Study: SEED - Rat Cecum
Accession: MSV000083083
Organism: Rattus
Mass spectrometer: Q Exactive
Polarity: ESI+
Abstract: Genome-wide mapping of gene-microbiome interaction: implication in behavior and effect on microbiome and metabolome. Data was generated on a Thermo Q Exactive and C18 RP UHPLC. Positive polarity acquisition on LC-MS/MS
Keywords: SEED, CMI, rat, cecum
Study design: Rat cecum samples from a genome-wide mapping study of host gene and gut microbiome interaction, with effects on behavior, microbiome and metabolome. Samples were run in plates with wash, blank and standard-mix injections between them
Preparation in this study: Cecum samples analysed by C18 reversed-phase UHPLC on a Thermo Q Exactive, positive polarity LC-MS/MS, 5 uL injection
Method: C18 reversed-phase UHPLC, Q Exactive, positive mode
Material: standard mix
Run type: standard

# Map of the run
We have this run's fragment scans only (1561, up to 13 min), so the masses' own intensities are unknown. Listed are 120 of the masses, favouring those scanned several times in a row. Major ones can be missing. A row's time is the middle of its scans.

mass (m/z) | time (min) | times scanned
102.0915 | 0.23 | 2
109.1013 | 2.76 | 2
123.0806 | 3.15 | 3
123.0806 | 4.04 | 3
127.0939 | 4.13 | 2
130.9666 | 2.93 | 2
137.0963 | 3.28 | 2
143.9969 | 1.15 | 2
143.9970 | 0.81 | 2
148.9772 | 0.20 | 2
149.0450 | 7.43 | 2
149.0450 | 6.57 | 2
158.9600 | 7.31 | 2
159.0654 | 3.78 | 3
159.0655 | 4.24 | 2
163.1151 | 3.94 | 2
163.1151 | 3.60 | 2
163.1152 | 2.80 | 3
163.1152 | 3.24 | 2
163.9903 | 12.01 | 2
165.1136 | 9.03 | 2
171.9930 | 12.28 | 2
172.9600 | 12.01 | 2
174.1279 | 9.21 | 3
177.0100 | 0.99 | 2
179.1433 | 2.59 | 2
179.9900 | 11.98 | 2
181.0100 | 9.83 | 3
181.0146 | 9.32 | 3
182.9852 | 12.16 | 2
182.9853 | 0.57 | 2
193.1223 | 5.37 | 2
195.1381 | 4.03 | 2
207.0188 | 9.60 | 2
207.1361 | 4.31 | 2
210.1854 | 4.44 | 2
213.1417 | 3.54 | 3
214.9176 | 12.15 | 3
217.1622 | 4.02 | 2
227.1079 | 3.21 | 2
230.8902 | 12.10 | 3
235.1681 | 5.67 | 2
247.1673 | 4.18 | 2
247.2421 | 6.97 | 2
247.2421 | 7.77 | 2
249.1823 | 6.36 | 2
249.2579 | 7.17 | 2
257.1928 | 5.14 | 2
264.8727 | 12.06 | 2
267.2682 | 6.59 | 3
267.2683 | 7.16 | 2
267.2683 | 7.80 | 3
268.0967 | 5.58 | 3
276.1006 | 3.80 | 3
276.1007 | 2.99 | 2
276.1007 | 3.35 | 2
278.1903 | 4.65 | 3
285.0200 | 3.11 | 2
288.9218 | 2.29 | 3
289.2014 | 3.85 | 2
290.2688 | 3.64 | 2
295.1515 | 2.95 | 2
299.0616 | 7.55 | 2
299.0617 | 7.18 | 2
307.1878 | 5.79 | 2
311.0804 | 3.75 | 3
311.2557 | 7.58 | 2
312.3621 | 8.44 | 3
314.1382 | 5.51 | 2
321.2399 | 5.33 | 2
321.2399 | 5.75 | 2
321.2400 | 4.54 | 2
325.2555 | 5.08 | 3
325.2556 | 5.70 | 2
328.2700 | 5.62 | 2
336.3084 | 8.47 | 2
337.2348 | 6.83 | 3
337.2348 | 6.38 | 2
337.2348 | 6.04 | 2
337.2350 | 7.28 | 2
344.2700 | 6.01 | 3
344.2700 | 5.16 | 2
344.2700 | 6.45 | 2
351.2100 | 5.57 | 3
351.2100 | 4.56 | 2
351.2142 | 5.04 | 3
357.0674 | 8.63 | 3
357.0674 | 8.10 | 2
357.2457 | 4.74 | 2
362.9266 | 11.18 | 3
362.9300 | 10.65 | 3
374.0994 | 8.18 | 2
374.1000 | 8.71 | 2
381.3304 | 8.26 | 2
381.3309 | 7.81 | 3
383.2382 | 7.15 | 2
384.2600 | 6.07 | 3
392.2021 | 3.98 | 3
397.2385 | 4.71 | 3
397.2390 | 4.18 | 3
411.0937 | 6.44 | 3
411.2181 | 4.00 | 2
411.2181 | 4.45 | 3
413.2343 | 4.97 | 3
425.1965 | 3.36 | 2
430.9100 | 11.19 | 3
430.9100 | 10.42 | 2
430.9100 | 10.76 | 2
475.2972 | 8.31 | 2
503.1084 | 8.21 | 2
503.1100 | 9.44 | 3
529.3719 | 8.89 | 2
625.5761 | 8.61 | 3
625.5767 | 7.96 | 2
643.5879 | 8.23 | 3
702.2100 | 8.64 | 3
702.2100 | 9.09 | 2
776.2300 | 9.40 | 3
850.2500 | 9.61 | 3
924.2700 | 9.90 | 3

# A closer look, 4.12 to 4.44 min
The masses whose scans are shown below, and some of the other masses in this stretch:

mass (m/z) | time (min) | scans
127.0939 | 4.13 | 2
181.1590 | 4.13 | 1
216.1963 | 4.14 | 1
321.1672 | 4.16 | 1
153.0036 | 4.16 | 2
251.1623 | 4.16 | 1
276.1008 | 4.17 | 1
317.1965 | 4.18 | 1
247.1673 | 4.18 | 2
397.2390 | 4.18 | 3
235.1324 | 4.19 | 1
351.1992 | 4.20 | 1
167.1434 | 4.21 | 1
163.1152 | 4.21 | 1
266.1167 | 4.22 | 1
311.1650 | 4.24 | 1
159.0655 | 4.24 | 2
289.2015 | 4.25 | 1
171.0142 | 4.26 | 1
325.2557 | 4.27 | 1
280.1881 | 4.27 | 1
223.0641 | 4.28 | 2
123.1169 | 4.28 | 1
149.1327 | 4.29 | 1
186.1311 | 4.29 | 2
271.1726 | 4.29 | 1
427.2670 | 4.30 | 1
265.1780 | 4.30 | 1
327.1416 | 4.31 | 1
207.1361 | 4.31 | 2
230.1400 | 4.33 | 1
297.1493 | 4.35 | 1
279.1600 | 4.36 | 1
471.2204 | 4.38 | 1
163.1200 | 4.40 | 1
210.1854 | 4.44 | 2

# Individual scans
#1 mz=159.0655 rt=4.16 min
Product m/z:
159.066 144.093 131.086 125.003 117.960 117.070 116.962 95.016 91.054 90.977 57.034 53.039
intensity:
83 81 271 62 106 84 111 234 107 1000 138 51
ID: Best ion formula, uncertain: C7H11O4+. A better scan would help confirm this.

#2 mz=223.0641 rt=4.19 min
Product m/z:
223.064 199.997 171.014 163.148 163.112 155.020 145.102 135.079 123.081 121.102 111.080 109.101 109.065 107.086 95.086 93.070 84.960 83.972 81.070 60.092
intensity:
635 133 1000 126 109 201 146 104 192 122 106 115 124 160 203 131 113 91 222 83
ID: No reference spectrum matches. No formula scored well. Fragments with one fitting formula: 109.065 C7H9O+, 107.086 C8H11+, 95.086 C7H11+, 93.070 C7H9+, 81.070 C6H9+.

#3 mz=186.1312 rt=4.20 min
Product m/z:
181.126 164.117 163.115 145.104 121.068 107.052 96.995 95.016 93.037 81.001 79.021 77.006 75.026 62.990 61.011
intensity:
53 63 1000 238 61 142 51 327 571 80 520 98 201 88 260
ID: Best ion formula, uncertain: C10H20NS+. A better scan would help confirm this. Some main peaks are unassigned, so the spectrum may be mixed.

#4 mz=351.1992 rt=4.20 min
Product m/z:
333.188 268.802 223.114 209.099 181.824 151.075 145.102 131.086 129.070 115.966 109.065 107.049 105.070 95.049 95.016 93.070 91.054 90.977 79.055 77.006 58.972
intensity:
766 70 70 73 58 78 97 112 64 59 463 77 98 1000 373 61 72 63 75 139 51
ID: Precursor ion composition C20H31O3S+; no structure assigned.
Assigned peaks:
m/z 77.006 C2H5OS+
m/z 79.055 C6H7+
m/z 91.054 C7H7+
m/z 93.070 C7H9+
m/z 95.016 C2H7O2S+
m/z 95.049 C6H7O+
m/z 105.070 C8H9+
m/z 107.049 C7H7O+
m/z 109.065 C7H9O+
m/z 129.070 C10H9+
m/z 131.086 C10H11+
m/z 145.102 C11H13+
m/z 151.075 C9H11O2+
m/z 209.099 C12H17OS+
m/z 333.188 C20H29O2S+ (loss of H2O)

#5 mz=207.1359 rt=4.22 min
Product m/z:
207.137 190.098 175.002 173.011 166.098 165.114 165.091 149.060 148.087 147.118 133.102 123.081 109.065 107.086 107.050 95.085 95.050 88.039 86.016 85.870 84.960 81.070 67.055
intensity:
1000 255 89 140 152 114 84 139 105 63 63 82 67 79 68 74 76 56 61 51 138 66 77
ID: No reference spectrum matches. No formula scored well. Fragments with one fitting formula: 148.087 C8H10N3+, 95.085 C7H11+, 88.039 C3H6NO2+, 81.070 C6H9+, 67.055 C5H7+.

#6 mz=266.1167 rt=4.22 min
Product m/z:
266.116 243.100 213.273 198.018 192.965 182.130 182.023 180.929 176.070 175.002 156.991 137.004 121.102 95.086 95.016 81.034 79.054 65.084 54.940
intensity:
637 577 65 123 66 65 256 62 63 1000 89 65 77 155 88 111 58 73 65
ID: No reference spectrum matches. No formula scored well. Fragments with one fitting formula: 121.102 C9H13+, 95.086 C7H11+, 81.034 C5H5O+, 79.054 C6H7+.

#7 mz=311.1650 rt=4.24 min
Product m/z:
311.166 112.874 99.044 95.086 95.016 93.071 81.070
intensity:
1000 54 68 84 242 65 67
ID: Best ion formula, uncertain: C20H23O3+. This spectrum alone may not be enough to confirm it.

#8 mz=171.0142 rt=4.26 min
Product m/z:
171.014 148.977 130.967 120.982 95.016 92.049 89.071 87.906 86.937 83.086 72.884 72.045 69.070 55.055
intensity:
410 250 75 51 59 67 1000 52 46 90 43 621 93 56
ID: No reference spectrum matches. No formula scored well.

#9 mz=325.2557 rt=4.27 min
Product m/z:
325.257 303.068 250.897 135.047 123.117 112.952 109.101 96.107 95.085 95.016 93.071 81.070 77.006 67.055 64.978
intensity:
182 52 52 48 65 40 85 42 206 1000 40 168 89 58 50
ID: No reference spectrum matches. No formula scored well. Fragments with one fitting formula: 123.117 C9H15+, 109.101 C8H13+, 95.085 C7H11+, 81.070 C6H9+, 67.055 C5H7+.

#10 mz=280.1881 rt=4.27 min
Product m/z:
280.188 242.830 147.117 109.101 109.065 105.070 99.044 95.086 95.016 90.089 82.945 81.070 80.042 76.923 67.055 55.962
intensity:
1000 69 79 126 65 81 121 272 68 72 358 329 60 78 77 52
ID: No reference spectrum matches. No formula scored well. Fragments with one fitting formula: 109.101 C8H13+, 99.044 C5H7O2+, 95.086 C7H11+, 81.070 C6H9+, 67.055 C5H7+.

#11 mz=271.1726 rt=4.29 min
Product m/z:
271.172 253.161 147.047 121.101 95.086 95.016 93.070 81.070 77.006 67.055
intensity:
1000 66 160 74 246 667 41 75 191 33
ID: Level 4: C15H27O2S+.
Assigned peaks:
m/z 67.055 C5H7+
m/z 77.006 C2H5OS+
m/z 81.070 C6H9+
m/z 93.070 C7H9+
m/z 95.016 C2H7O2S+
m/z 95.086 C7H11+
m/z 121.101 C9H13+
m/z 147.047 C6H11O2S+
m/z 253.161 C15H25OS+ (loss of H2O)
m/z 271.172 C15H27O2S+ precursor

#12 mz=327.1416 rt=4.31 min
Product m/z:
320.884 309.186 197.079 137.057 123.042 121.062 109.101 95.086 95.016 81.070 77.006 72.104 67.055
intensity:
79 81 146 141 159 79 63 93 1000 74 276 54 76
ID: Best ion formula, uncertain: C14H24NaO7+. This spectrum alone may not be enough to confirm it. Some main peaks are unassigned, so the spectrum may be mixed.

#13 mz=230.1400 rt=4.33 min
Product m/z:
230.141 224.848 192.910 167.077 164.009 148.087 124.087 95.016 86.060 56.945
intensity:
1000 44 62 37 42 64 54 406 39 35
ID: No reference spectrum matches. No formula scored well. Fragments with one fitting formula: 124.087 C6H10N3+, 86.060 C4H8NO+.

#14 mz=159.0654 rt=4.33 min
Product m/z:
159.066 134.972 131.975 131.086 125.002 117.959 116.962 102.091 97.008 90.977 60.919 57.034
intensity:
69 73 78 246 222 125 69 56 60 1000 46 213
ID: Likely inorganic or metal-containing ion. A better scan would help confirm this.

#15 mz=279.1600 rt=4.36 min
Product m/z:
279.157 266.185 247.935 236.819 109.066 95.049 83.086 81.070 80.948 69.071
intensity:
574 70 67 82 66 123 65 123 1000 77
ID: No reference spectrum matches. No formula scored well. Fragments with one fitting formula: 95.049 C6H7O+, 83.086 C6H11+, 81.070 C6H9+, 69.071 C5H9+.

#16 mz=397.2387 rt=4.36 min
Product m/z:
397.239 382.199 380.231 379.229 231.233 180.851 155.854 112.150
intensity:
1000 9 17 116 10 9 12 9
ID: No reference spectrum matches. Formula candidates: C23H30FN4O+ 0.15. Losses from the precursor: H2O to 379.229.

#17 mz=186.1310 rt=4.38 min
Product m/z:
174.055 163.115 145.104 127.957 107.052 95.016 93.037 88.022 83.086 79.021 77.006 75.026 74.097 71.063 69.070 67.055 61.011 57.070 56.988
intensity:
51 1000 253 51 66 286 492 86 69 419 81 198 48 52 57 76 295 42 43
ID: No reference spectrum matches. No formula scored well. Fragments with one fitting formula: 83.086 C6H11+, 69.070 C5H9+, 67.055 C5H7+.

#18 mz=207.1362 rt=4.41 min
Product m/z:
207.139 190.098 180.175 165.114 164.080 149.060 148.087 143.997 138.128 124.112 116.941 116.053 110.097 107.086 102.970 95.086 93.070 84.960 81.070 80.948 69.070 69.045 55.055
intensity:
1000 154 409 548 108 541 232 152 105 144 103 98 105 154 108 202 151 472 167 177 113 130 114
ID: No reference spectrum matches. No formula scored well. Fragments with one fitting formula: 165.114 C8H13N4+, 138.128 C9H16N+, 95.086 C7H11+, 81.070 C6H9+, 69.070 C5H9+, 55.055 C4H7+.

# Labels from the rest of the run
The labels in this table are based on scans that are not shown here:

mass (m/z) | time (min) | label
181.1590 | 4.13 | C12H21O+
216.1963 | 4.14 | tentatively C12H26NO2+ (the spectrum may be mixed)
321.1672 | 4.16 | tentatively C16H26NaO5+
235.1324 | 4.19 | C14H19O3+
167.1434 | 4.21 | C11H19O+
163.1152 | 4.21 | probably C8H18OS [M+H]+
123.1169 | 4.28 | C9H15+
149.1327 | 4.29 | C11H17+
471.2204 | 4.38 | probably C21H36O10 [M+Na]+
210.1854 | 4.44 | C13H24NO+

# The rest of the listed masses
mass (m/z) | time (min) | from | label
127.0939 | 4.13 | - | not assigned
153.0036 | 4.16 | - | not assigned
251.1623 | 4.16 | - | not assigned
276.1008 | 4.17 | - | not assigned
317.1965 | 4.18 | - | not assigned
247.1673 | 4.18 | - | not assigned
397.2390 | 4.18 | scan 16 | not assigned
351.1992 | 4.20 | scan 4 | C20H31O3S+
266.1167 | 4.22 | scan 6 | not assigned
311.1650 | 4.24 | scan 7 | tentatively C20H23O3+
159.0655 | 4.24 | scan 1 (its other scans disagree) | tentatively C7H11O4+
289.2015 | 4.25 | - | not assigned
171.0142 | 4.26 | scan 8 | not assigned
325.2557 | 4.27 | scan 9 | not assigned
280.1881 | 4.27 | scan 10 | not assigned
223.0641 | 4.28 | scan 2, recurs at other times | not assigned (perhaps background, or a peak's tail)
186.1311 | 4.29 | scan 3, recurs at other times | tentatively C10H20NS+ (the spectrum may be mixed) (perhaps background, or a peak's tail)
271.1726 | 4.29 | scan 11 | C15H27O2S+
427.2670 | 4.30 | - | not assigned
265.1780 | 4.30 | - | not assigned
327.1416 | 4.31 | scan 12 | tentatively C14H24NaO7+ (the spectrum may be mixed)
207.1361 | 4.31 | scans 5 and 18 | not assigned
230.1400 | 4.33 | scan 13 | not assigned
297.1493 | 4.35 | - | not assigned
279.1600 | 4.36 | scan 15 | not assigned
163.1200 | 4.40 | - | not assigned